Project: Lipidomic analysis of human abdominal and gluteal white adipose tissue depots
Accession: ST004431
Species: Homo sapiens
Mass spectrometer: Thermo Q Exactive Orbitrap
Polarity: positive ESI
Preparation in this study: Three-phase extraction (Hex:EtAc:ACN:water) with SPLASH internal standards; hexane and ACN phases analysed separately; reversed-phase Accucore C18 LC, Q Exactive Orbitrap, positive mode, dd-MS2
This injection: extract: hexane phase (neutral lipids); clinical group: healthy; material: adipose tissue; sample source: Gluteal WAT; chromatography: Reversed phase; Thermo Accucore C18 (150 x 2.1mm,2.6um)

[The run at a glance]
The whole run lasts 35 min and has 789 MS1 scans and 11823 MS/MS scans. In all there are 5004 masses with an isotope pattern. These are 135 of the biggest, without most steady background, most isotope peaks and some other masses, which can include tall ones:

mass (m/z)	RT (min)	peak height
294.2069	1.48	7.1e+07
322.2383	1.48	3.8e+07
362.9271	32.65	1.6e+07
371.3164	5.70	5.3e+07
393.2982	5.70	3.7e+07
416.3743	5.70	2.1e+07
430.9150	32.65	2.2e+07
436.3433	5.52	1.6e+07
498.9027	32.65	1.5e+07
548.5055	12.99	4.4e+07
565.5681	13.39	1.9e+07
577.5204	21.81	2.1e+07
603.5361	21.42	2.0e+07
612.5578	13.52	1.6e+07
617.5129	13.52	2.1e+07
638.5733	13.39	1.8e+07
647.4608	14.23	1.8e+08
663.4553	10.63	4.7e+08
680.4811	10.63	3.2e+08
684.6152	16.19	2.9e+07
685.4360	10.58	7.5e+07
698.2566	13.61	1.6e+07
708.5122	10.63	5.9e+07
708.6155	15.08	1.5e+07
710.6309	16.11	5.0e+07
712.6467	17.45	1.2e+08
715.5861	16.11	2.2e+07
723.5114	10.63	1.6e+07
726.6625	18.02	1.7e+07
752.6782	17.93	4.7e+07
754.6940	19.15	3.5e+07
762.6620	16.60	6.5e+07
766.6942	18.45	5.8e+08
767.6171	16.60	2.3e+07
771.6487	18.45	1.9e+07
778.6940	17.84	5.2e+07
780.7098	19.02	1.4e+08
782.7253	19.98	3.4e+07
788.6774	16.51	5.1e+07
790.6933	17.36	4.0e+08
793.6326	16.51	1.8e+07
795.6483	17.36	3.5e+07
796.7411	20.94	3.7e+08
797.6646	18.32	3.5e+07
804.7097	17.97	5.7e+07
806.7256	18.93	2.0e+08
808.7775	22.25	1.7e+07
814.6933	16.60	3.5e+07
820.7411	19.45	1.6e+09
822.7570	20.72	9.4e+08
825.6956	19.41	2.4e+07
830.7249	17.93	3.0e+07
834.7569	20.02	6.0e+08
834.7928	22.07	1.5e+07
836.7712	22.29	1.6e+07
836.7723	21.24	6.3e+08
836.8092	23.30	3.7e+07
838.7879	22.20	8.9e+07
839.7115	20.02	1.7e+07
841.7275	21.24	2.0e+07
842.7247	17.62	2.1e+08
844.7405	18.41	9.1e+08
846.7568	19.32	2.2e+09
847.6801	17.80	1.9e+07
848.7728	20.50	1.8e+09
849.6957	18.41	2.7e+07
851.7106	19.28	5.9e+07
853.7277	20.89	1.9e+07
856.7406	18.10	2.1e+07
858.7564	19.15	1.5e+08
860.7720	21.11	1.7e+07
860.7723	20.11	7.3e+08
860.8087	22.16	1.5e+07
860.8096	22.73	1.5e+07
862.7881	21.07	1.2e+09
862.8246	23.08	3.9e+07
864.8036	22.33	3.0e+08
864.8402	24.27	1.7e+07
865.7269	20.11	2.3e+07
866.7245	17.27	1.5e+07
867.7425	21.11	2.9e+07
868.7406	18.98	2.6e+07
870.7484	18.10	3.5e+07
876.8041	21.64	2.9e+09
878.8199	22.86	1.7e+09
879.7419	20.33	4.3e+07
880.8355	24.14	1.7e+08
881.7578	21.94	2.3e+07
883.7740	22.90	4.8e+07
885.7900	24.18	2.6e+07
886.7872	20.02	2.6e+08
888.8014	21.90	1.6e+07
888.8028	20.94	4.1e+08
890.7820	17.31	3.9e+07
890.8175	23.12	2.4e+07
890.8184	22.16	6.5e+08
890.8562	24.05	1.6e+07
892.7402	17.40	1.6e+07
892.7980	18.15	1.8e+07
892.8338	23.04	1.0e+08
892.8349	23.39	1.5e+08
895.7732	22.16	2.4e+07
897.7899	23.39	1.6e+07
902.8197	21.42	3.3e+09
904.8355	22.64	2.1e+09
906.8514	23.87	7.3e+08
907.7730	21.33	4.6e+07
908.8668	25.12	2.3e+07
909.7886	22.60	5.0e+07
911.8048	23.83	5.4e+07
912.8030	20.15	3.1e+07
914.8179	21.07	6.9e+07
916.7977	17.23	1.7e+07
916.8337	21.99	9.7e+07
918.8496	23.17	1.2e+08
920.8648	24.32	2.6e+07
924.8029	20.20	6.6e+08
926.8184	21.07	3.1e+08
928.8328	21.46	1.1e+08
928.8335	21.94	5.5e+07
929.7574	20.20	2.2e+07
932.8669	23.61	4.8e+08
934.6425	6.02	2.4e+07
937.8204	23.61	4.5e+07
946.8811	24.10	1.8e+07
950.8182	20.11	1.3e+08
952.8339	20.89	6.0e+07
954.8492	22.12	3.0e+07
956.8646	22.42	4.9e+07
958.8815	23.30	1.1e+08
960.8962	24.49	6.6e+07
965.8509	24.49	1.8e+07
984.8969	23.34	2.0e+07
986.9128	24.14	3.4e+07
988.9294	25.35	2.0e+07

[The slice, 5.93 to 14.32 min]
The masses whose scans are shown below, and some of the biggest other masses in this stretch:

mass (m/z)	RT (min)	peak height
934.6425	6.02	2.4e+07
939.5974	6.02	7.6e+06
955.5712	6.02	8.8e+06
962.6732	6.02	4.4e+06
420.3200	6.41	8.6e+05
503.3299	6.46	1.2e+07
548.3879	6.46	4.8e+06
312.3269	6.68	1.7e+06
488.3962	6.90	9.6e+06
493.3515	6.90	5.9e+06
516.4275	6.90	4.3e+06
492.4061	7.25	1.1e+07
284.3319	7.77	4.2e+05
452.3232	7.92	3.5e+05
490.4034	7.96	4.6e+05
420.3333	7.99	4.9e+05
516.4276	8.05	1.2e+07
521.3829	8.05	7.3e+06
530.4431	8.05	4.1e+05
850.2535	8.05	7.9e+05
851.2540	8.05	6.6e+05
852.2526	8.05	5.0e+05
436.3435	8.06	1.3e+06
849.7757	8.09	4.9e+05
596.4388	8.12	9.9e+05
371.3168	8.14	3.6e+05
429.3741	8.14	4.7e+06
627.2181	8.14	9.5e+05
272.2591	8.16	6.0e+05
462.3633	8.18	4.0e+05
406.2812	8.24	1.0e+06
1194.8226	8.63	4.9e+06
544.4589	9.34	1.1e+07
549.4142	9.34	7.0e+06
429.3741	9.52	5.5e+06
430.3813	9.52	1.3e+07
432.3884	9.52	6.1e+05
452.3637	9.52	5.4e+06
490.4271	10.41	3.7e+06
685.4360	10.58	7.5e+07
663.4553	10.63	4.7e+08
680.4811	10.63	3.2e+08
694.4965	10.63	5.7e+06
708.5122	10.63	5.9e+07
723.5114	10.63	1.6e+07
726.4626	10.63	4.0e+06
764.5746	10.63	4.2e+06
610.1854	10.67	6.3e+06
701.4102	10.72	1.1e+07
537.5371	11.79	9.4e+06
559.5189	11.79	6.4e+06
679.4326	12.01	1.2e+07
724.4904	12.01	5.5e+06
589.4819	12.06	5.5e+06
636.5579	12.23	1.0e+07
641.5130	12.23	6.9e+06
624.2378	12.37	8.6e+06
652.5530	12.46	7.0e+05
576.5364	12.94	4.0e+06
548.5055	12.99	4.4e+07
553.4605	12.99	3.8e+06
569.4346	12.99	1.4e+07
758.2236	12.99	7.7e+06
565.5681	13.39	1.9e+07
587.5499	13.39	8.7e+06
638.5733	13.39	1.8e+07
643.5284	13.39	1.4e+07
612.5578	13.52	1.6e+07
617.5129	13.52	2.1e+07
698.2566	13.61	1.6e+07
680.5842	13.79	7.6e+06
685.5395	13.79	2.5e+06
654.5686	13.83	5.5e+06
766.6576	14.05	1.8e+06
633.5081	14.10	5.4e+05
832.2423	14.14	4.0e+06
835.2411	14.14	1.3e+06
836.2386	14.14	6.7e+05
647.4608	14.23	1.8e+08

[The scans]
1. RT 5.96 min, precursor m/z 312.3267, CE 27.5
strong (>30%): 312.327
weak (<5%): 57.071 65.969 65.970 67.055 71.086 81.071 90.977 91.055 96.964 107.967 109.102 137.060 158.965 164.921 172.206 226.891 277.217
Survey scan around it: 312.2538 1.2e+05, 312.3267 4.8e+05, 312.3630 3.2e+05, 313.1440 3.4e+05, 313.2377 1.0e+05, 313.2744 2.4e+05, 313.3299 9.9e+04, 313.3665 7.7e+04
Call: Ion formula probably C20H42NO+. The call may need more than this one scan. The spectrum may be mixed.

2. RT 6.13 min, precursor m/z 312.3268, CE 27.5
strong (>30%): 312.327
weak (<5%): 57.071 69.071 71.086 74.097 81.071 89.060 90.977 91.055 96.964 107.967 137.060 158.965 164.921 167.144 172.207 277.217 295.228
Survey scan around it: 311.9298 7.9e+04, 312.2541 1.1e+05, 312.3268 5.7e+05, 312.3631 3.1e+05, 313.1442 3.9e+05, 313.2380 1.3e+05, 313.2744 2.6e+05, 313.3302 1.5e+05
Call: Ion formula probably C20H42NO+. The call may need more than this one scan. The spectrum may be mixed.

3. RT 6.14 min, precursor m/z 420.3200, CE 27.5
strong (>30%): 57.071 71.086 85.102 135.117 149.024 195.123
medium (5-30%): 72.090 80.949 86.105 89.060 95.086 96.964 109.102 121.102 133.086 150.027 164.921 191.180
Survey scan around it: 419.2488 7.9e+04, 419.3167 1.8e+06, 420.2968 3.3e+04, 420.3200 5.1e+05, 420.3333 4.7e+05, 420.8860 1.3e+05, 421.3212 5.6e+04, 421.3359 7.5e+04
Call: [M+H]+ of C26H42O4; a weak lead is Diisononyl phthalate, CC(C)CCCCCCOC(=O)c1ccccc1C(=O)OCCCCCCC(C)C or something close to it. Likely class: Benzene and substituted derivatives. What was isolated is the M+1 isotope of that ion. The spectrum may be mixed.

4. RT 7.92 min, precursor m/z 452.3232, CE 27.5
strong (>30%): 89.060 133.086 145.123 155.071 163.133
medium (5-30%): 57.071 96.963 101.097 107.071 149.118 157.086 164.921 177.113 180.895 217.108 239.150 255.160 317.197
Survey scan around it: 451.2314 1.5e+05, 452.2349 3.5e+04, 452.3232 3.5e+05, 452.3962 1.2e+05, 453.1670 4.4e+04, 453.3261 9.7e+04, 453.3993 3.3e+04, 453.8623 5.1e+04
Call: [M+NH4]+ of C22H42O8, probably Bis[2-(2-butoxyethoxy)ethyl] hexandioate, CCCCOCCOCCOC(=O)CCCCC(=O)OCCOCCOCCCC.
Possible structures for C22H42O8 [M+NH4]+ (probability): Bis[2-(2-butoxyethoxy)ethyl] hexandioate, CCCCOCCOCCOC(=O)CCCCC(=O)OCCOCCOCCCC: 0.72; something else: 0.28
Peak assignments: 239.150 C10H23O6+; 217.108 C10H17O5+; 177.113 C8H17O4+; 163.133 C8H19O3+ (*OCCOCCOCCCC); 157.086 C8H13O3+; 155.071 C8H11O3+; 145.123 C8H17O2+ (*CCOCCOCCCC); 133.086 C6H13O3+; 107.071 C4H11O3+; 101.097 C6H13O+ (*CCOCCCC); 89.060 C4H9O2+; 57.071 C4H9+ (*CCCC)

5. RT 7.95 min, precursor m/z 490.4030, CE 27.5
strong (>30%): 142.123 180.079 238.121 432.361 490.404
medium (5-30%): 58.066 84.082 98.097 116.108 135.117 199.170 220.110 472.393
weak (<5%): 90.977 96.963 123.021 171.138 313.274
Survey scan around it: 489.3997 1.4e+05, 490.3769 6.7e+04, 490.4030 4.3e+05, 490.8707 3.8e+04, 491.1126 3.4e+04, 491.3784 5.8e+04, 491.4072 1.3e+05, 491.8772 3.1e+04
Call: Ranked ion formulas (unconfirmed): C27H57NO4P+ 0.83. Top candidate: [M+H]+ of C27H56NO4P. Assuming C27H57NO4P+: fragments: 472.393 C27H55NO3P+, 432.361 C24H51NO3P+, 238.121 C9H21NO4P+, 220.110 C9H19NO3P+, 180.079 C6H15NO3P+, 142.123 C8H16NO+, 123.021 C3H8O3P+, 116.108 C6H14NO+, 98.097 C6H12N+, 84.082 C5H10N+, 58.066 C3H8N+. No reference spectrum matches.

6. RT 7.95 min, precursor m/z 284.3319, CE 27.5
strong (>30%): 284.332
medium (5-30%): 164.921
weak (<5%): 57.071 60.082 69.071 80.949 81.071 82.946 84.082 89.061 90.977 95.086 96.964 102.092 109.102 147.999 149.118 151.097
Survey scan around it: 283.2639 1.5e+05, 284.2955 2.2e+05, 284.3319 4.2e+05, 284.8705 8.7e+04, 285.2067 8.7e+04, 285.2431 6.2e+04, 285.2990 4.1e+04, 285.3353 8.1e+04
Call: Ion formula probably C19H42N+. The call may need more than this one scan.

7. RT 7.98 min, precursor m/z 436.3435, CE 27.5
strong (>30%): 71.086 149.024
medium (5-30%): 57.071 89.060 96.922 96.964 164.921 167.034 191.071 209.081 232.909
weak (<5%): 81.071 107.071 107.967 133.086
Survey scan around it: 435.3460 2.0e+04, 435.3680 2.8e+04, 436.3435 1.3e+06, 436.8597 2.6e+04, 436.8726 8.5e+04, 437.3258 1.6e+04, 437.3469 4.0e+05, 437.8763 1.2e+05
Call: [M+NH4]+ of C26H42O4; a weak lead is Diisononyl phthalate, CC(C)CCCCCCOC(=O)c1ccccc1C(=O)OCCCCCCC(C)C or something close to it. Likely class: Benzene and substituted derivatives.
Possible structures for C26H42O4 [M+NH4]+ (probability): Diisononyl phthalate, CC(C)CCCCCCOC(=O)c1ccccc1C(=O)OCCCCCCC(C)C: 0.27; 3-O-pentadecyl 1-O-propyl benzene-1,3-dicarboxylate, CCCCCCCCCCCCCCCOC(=O)c1cccc(C(=O)OCCC)c1: 0.03; Dinonyl phthalate, CCCCCCCCCOC(=O)c1ccccc1C(=O)OCCCCCCCCC: 0.03; Octyl decyl phthalate, CCCCCCCCCCOC(=O)c1ccccc1C(=O)OCCCCCCCC: 0.03; something else: 0.64
Peak assignments: 209.081 C11H13O4+; 191.071 C11H11O3+; 167.034 C8H7O4+; 149.024 C8H5O3+; 71.086 C5H11+; 57.071 C4H9+

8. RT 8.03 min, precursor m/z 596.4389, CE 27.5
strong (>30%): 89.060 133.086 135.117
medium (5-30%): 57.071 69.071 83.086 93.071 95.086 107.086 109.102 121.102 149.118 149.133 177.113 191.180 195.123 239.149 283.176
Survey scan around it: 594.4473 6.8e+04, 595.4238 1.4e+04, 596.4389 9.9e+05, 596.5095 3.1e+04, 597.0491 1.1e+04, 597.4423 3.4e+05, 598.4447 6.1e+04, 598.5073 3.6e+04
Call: Ion formula probably C30H62NO10+.
Peak assignments: 283.176 C12H27O7+; 239.149 C10H23O6+; 195.123 C8H19O5+; 191.180 C14H23+; 177.113 C8H17O4+; 133.086 C6H13O3+; 109.102 C8H13+; 107.086 C8H11+; 95.086 C7H11+; 93.071 C7H9+; 89.060 C4H9O2+; 83.086 C6H11+; 69.071 C5H9+; 57.071 C4H9+

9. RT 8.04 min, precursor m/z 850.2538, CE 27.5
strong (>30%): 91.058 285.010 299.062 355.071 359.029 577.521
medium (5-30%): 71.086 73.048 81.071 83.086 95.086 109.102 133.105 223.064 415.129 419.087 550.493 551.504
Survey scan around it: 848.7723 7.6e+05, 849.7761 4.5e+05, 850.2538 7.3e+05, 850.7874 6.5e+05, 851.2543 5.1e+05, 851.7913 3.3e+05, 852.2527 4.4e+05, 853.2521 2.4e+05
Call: Likely siloxane background ion.

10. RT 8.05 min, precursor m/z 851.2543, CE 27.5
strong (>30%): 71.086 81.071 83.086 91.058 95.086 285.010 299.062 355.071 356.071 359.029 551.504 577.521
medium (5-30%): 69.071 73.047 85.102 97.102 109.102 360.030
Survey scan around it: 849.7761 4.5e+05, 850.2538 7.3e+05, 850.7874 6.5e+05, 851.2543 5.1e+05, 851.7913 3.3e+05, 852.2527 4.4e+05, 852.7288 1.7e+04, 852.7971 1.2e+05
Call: Fragments with one fitting formula: 109.102 C8H13+, 97.102 C7H13+, 95.086 C7H11+, 85.102 C6H13+, 83.086 C6H11+, 81.071 C6H9+, 71.086 C5H11+, 69.071 C5H9+. No formula scored well. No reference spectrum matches. The spectrum may be mixed.

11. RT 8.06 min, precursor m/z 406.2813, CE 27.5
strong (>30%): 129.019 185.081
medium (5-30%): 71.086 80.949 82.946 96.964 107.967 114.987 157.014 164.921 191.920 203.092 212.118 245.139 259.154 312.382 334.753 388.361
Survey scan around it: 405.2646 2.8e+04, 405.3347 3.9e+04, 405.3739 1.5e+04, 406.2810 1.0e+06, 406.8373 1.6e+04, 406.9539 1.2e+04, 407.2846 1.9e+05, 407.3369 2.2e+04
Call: Ion C20H40NO7+, likely [M+NH4]+ of C20H36O7; structure open. This scan alone may not settle the call.
Possible structures for C20H36O7 [M+NH4]+ (probability): CCCCCCOC(=O)C(O)(CC(=O)OCCCC)CC(=O)OCCCC: 0.16; CCCCCCOC(=O)CC(O)(CC(=O)OCCCC)C(=O)OCCCC (in silico): 0.09; something else: 0.75
Peak assignments: 245.139 C12H21O5+; 203.092 C9H15O5+; 185.081 C9H13O4+; 157.014 C6H5O5+; 129.019 C5H5O4+; 71.086 C5H11+

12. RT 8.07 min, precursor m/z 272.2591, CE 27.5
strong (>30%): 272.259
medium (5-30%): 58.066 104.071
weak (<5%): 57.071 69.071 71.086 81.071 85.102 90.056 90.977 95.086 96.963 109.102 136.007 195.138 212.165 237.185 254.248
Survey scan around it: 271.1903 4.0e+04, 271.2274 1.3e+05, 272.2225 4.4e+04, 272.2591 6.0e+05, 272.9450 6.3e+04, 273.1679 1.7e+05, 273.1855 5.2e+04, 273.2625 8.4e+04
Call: [M+H]+ of C16H33NO2; a weak lead is 2-(Dodecyldimethylammonio)acetate, CCCCCCCCCCCC[N+](C)(C)CC(=O)[O-] or something close to it. Likely class: Carboxylic acids and derivatives.
Peak assignments: 272.259 precursor; 104.071 C4H10NO2+; 90.056 C3H8NO2+; 85.102 C6H13+; 81.071 C6H9+; 71.086 C5H11+; 58.066 C3H8N+; 57.071 C4H9+

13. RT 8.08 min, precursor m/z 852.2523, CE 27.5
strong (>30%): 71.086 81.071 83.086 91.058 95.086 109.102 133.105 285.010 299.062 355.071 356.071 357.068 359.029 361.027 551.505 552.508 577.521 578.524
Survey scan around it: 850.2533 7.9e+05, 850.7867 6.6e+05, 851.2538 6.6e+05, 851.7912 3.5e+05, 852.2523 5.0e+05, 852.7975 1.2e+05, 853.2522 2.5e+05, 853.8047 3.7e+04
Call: Fragments with one fitting formula: 109.102 C8H13+, 95.086 C7H11+, 83.086 C6H11+, 81.071 C6H9+, 71.086 C5H11+. No formula scored well. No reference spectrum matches.

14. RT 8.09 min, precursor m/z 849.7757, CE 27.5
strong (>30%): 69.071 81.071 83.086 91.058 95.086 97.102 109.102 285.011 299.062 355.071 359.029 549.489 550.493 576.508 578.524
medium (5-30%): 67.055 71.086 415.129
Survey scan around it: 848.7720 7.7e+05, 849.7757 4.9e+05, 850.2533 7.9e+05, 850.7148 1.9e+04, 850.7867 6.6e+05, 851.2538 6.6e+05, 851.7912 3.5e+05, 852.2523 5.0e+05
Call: Ion formula C53H102NO6+; adduct and structure open. What was isolated is the M+1 isotope of that ion. The spectrum may be mixed.

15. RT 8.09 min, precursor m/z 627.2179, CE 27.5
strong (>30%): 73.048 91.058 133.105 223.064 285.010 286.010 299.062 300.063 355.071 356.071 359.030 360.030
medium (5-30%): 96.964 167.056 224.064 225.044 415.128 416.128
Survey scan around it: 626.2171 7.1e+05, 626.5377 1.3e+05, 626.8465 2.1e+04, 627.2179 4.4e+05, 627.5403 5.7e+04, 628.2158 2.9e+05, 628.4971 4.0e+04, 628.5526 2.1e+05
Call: No formula scored well. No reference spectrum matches.

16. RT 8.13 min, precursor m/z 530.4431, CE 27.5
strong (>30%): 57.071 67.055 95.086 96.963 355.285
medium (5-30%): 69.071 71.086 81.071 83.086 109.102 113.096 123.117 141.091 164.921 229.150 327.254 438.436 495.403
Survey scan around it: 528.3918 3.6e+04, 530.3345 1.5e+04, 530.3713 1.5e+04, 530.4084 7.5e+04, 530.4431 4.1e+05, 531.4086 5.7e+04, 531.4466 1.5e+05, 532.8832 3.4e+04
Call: Ion formula probably C30H60NO6+. This scan alone may not settle the call.
Peak assignments: 355.285 C21H39O4+; 327.254 C19H35O4+; 141.091 C8H13O2+; 113.096 C7H13O+; 109.102 C8H13+; 95.086 C7H11+; 83.086 C6H11+; 81.071 C6H9+; 71.086 C5H11+; 69.071 C5H9+; 67.055 C5H7+; 57.071 C4H9+

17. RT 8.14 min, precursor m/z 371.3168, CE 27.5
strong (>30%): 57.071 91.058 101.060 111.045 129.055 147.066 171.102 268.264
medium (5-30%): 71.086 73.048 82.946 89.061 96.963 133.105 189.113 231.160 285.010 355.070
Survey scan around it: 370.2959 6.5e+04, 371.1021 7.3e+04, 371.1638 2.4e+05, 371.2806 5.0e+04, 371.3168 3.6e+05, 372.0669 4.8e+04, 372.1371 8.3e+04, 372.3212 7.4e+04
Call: [M+H]+ of C22H42O4; best candidate, uncertain: Di(2-ethylhexyl) adipate, CCCCC(CC)COC(=O)CCCCC(=O)OCC(CC)CCCC. Likely class: Fatty Acyls. The spectrum may be mixed.
Possible structures for C22H42O4 [M+H]+ (probability): Di(2-ethylhexyl) adipate, CCCCC(CC)COC(=O)CCCCC(=O)OCC(CC)CCCC: 0.67; Dioctyl adipate, CCCCCCCCOC(=O)CCCCC(=O)OCCCCCCCC: 0.08; something else: 0.25
Peak assignments: 231.160 C12H23O4+; 189.113 C9H17O4+; 171.102 C9H15O3+; 147.066 C6H11O4+; 129.055 C6H9O3+; 111.045 C6H7O2+; 101.060 C5H9O2+; 71.086 C5H11+; 57.071 C4H9+

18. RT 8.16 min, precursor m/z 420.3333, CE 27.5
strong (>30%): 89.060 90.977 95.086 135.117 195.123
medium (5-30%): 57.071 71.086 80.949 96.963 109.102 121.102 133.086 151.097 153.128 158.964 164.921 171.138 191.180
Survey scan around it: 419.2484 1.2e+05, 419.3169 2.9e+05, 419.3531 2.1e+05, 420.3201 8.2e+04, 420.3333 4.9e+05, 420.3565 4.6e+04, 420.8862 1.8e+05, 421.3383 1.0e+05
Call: Ion formula probably C22H46NO6+.
Peak assignments: 195.123 C8H19O5+; 191.180 C14H23+; 171.138 C10H19O2+; 153.128 C10H17O+; 151.097 C6H15O4+; 109.102 C8H13+; 95.086 C7H11+; 71.086 C5H11+; 57.071 C4H9+

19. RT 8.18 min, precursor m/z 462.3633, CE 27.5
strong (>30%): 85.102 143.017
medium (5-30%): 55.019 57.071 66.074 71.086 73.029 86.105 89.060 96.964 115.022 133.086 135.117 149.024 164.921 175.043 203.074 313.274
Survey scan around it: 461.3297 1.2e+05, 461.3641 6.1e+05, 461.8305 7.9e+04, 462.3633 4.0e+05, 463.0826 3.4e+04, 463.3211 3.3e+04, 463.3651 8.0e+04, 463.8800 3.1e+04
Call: Fragments with one fitting formula: 133.086 C6H13O3+, 89.060 C4H9O2+, 85.102 C6H13+, 73.029 C3H5O2+, 71.086 C5H11+. No formula scored well. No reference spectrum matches.

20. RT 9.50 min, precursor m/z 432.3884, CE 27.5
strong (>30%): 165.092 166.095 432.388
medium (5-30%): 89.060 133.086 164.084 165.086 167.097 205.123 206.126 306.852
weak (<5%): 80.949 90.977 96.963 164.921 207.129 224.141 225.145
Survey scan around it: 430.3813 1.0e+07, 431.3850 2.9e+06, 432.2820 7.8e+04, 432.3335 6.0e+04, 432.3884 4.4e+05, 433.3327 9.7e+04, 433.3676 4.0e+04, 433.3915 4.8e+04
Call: Fragments with one fitting formula: 133.086 C6H13O3+, 89.060 C4H9O2+. Commonly read as 133.086 (polyethylene glycol unit), 89.060 (polyethylene glycol unit), though other structures fit. No formula scored well. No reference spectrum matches.

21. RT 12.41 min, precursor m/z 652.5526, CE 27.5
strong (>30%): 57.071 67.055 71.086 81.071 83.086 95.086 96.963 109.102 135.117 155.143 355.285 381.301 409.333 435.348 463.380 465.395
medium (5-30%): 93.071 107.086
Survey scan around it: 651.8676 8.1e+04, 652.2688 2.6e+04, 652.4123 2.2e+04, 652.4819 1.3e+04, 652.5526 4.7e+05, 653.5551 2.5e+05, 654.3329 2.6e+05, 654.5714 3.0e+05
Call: triacylglycerol; TG 36:2; C39H70O6; [M+NH4]+.
Peak assignments: 465.395 C29H53O4+; 463.380 C29H51O4+; 435.348 C27H47O4+; 409.333 C25H45O4+; 381.301 C23H41O4+; 355.285 C21H39O4+; 155.143 C10H19O+; 109.102 C8H13+; 107.086 C8H11+; 95.086 C7H11+; 93.071 C7H9+; 83.086 C6H11+; 81.071 C6H9+; 71.086 C5H11+; 67.055 C5H7+; 57.071 C4H9+

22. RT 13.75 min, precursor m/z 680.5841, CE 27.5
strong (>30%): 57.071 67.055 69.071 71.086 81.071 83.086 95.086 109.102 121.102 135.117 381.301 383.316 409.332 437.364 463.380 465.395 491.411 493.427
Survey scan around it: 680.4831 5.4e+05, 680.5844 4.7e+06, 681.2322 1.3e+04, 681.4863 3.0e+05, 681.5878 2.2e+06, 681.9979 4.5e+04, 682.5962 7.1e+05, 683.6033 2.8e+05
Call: triacylglycerol; TG 38:2; C41H74O6; [M+NH4]+.
Peak assignments: 493.427 C31H57O4+; 491.411 C31H55O4+; 465.395 C29H53O4+; 463.380 C29H51O4+; 437.364 C27H49O4+; 409.332 C25H45O4+; 383.316 C23H43O4+; 381.301 C23H41O4+; 109.102 C8H13+; 95.086 C7H11+; 83.086 C6H11+; 81.071 C6H9+; 71.086 C5H11+; 69.071 C5H9+; 67.055 C5H7+; 57.071 C4H9+

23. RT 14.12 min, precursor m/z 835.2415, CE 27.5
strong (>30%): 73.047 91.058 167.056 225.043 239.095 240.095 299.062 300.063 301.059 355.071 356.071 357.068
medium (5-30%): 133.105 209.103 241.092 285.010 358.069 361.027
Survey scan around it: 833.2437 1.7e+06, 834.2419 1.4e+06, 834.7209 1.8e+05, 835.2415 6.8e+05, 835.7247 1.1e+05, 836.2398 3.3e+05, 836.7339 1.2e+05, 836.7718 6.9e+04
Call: No formula scored well. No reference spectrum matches.

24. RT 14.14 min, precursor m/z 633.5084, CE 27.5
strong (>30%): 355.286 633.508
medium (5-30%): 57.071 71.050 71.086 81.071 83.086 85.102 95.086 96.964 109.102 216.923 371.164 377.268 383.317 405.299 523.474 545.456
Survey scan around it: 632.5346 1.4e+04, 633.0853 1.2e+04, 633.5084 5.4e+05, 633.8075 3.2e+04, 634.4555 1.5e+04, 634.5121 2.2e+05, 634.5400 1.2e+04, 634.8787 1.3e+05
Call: Ion C37H70NaO6+, likely [M+Na]+ of C37H70O6; structure open. Likely class: Glycerolipids.
Peak assignments: 633.508 precursor; 545.456 C33H62NaO4+; 405.299 C23H42NaO4+; 383.317 C23H43O4+; 377.268 C21H38NaO4+; 355.286 C21H39O4+; 109.102 C8H13+; 95.086 C7H11+; 85.102 C6H13+; 83.086 C6H11+; 81.071 C6H9+; 71.086 C5H11+; 71.050 C4H7O+; 57.071 C4H9+

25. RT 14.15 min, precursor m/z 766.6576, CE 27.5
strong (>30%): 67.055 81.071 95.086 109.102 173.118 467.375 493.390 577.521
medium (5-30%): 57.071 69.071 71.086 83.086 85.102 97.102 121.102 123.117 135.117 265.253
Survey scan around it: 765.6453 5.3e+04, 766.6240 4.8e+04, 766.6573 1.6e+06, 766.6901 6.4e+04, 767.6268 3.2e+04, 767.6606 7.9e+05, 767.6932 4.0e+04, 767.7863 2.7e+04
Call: Ion formula probably C46H88NO7+.
Peak assignments: 577.521 C37H69O4+; 493.390 C30H53O5+; 467.375 C28H51O5+; 265.253 C18H33O+; 173.118 C9H17O3+; 109.102 C8H13+; 97.102 C7H13+; 95.086 C7H11+; 85.102 C6H13+; 83.086 C6H11+; 81.071 C6H9+; 71.086 C5H11+; 69.071 C5H9+; 67.055 C5H7+; 57.071 C4H9+

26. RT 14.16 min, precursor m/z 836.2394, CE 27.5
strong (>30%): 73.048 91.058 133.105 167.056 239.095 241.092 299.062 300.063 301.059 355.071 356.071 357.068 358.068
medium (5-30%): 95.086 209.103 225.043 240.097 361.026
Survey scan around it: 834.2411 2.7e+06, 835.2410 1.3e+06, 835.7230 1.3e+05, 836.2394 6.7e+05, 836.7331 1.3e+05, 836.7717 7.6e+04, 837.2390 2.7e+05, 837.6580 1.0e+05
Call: Fragments with one fitting formula: 95.086 C7H11+. No formula scored well. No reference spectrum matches.

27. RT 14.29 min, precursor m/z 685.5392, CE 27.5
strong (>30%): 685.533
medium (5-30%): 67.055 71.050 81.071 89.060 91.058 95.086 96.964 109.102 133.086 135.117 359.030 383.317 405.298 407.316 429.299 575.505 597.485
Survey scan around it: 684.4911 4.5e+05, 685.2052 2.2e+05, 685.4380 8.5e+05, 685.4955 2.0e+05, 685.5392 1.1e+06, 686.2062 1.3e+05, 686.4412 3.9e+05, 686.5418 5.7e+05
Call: This mass peaks at the same time as that of scan 22, and the two masses fit one molecule, C41H74O6, as [M+NH4]+ there and [M+Na]+ here. The ion is then C41H74NaO6+.
Peak assignments: 685.533 precursor; 429.299 C25H42NaO4+; 407.316 C23H44NaO4+; 109.102 C8H13+; 95.086 C7H11+; 81.071 C6H9+; 71.050 C4H7O+; 67.055 C5H7+

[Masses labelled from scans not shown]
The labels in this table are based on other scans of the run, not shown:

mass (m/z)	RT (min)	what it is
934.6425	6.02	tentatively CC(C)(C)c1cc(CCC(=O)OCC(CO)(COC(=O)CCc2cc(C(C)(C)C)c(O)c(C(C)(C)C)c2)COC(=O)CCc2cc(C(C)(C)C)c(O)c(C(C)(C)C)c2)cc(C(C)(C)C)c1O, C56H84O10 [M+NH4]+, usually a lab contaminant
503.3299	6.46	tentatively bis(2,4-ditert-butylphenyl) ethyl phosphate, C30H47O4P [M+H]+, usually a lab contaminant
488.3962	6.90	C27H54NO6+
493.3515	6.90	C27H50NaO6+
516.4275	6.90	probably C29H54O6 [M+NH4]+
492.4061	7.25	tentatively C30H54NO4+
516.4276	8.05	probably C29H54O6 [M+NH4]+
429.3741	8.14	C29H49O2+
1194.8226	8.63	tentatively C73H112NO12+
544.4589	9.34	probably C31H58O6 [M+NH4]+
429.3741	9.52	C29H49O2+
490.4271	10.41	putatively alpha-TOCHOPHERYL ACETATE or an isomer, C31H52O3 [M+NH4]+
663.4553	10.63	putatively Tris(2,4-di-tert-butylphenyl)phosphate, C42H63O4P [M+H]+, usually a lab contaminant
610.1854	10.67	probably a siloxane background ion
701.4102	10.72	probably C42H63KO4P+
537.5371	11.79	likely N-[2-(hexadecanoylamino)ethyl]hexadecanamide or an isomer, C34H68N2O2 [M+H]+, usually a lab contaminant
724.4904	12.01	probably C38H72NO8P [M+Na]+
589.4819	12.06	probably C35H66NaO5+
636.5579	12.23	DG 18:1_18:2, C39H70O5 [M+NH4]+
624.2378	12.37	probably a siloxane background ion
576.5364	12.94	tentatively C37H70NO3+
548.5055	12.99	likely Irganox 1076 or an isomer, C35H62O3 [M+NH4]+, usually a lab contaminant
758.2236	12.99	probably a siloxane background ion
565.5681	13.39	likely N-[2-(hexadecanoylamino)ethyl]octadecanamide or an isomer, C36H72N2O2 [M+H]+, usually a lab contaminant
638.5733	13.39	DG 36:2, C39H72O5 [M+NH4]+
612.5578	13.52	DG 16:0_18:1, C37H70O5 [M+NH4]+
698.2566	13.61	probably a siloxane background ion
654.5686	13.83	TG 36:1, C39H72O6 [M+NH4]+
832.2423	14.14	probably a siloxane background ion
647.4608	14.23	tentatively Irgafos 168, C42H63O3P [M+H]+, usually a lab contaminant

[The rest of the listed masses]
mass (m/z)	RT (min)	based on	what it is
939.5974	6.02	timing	probably [M+Na]+ of the molecule that gives 934.6425 (C56H84O10), usually a lab contaminant
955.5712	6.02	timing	probably [M+K]+ of the molecule that gives 934.6425 (C56H84O10), usually a lab contaminant
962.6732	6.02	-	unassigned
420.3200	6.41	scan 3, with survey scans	probably an isotope peak of 419.3167
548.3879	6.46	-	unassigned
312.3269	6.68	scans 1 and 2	tentatively C20H42NO+ (the spectrum may be mixed)
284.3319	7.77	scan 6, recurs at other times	tentatively C19H42N+ (perhaps background, or a peak's tail)
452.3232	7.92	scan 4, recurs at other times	likely Bis[2-(2-butoxyethoxy)ethyl] hexandioate, C22H42O8 [M+NH4]+, usually a lab contaminant (perhaps background, or a peak's tail)
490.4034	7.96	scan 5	unassigned
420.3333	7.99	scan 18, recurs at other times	tentatively C22H46NO6+ (perhaps background, or a peak's tail)
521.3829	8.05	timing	probably [M+Na]+ of the molecule that gives 516.4276 (C29H54O6)
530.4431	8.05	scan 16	tentatively C30H60NO6+
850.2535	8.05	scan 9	probably a siloxane background ion
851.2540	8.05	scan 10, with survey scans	probably an isotope peak of 850.2535
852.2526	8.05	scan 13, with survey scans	probably an isotope peak of 850.2535
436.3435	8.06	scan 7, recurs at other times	tentatively Diisononyl phthalate or an isomer, C26H42O4 [M+NH4]+, usually a lab contaminant (perhaps background, or a peak's tail)
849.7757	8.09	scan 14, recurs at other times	perhaps an isotope peak of C53H102NO6+ (perhaps background, or a peak's tail)
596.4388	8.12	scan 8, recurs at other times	tentatively C30H62NO10+ (perhaps background, or a peak's tail)
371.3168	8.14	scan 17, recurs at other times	tentatively Di(2-ethylhexyl) adipate, C22H42O4 [M+H]+ (the spectrum may be mixed), usually a lab contaminant (perhaps background, or a peak's tail)
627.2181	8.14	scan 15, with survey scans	probably an isotope peak of 626.2173
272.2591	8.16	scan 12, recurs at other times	tentatively 2-(Dodecyldimethylammonio)acetate or an isomer, C16H33NO2 [M+H]+, usually a lab contaminant (perhaps background, or a peak's tail)
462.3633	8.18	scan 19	unassigned
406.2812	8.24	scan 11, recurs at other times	probably C20H36O7 [M+NH4]+ (perhaps background, or a peak's tail)
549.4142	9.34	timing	probably [M+Na]+ of the molecule that gives 544.4589 (C31H58O6)
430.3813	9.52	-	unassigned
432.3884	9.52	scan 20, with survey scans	probably an isotope peak of 430.3813
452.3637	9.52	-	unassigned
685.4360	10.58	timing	probably [M+Na]+ of the molecule that gives 663.4553 (putatively Tris(2,4-di-tert-butylphenyl)phosphate), usually a lab contaminant
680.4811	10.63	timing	probably [M+NH4]+ of the molecule that gives 663.4553 (putatively Tris(2,4-di-tert-butylphenyl)phosphate), usually a lab contaminant
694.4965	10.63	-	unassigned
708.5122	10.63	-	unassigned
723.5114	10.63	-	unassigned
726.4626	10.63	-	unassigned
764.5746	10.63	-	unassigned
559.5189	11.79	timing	probably [M+Na]+ of the molecule that gives 537.5371 (likely N-[2-(hexadecanoylamino)ethyl]hexadecanamide or an isomer), usually a lab contaminant
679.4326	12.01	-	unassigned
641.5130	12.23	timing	probably [M+Na]+ of the molecule that gives 636.5579 (DG 18:1_18:2)
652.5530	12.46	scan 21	TG 36:2, C39H70O6 [M+NH4]+
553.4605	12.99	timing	probably [M+Na]+ of the molecule that gives 548.5055 (likely Irganox 1076 or an isomer), usually a lab contaminant
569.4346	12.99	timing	probably [M+K]+ of the molecule that gives 548.5055 (likely Irganox 1076 or an isomer), usually a lab contaminant
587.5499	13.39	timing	probably [M+Na]+ of the molecule that gives 565.5681 (likely N-[2-(hexadecanoylamino)ethyl]octadecanamide or an isomer), usually a lab contaminant
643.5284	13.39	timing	probably [M+Na]+ of the molecule that gives 638.5733 (DG 36:2)
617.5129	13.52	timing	probably [M+Na]+ of the molecule that gives 612.5578 (DG 16:0_18:1)
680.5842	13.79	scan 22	TG 38:2, C41H74O6 [M+NH4]+
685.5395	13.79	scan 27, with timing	probably [M+Na]+ of the molecule that gives 680.5842 (TG 38:2)
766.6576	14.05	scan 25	tentatively C46H88NO7+
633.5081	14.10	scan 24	probably C37H70O6 [M+Na]+
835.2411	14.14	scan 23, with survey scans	probably an isotope peak of 832.2423
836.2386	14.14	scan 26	unassigned

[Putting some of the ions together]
- At 6.02 min, 3 masses probably come from one molecule, tentatively CC(C)(C)c1cc(CCC(=O)OCC(CO)(COC(=O)CCc2cc(C(C)(C)C)c(O)c(C(C)(C)C)c2)COC(=O)CCc2cc(C(C)(C)C)c(O)c(C(C)(C)C)c2)cc(C(C)(C)C)c1O (C56H84O10), usually a lab contaminant: 934.6425 [M+NH4]+, 939.5974 [M+Na]+ and 955.5712 [M+K]+.
- At 8.05 min, 2 masses probably come from one molecule, C29H54O6: 516.4276 [M+NH4]+ and 521.3829 [M+Na]+.
- At 9.34 min, 2 masses probably come from one molecule, C31H58O6: 544.4589 [M+NH4]+ and 549.4142 [M+Na]+.
- At 10.63 min, 3 masses probably come from one molecule, putatively Tris(2,4-di-tert-butylphenyl)phosphate (C42H63O4P), usually a lab contaminant: 663.4553 [M+H]+, 685.4360 [M+Na]+ and 680.4811 [M+NH4]+.
- At 11.79 min, 2 masses probably come from one molecule, likely N-[2-(hexadecanoylamino)ethyl]hexadecanamide or an isomer (C34H68N2O2), usually a lab contaminant: 537.5371 [M+H]+ and 559.5189 [M+Na]+.
- At 12.23 min, 2 masses probably come from one molecule, DG 18:1_18:2 (C39H70O5): 636.5579 [M+NH4]+ and 641.5130 [M+Na]+.
- At 12.99 min, 3 masses probably come from one molecule, likely Irganox 1076 or an isomer (C35H62O3), usually a lab contaminant: 548.5055 [M+NH4]+, 553.4605 [M+Na]+ and 569.4346 [M+K]+.
- At 13.39 min, 2 masses probably come from one molecule, likely N-[2-(hexadecanoylamino)ethyl]octadecanamide or an isomer (C36H72N2O2), usually a lab contaminant: 565.5681 [M+H]+ and 587.5499 [M+Na]+.
- At 13.39 min, 2 masses probably come from one molecule, DG 36:2 (C39H72O5): 638.5733 [M+NH4]+ and 643.5284 [M+Na]+.
- At 13.52 min, 2 masses probably come from one molecule, DG 16:0_18:1 (C37H70O5): 612.5578 [M+NH4]+ and 617.5129 [M+Na]+.
- At 13.79 min, 2 masses probably come from one molecule, TG 38:2 (C41H74O6): 680.5842 [M+NH4]+ and 685.5395 [M+Na]+.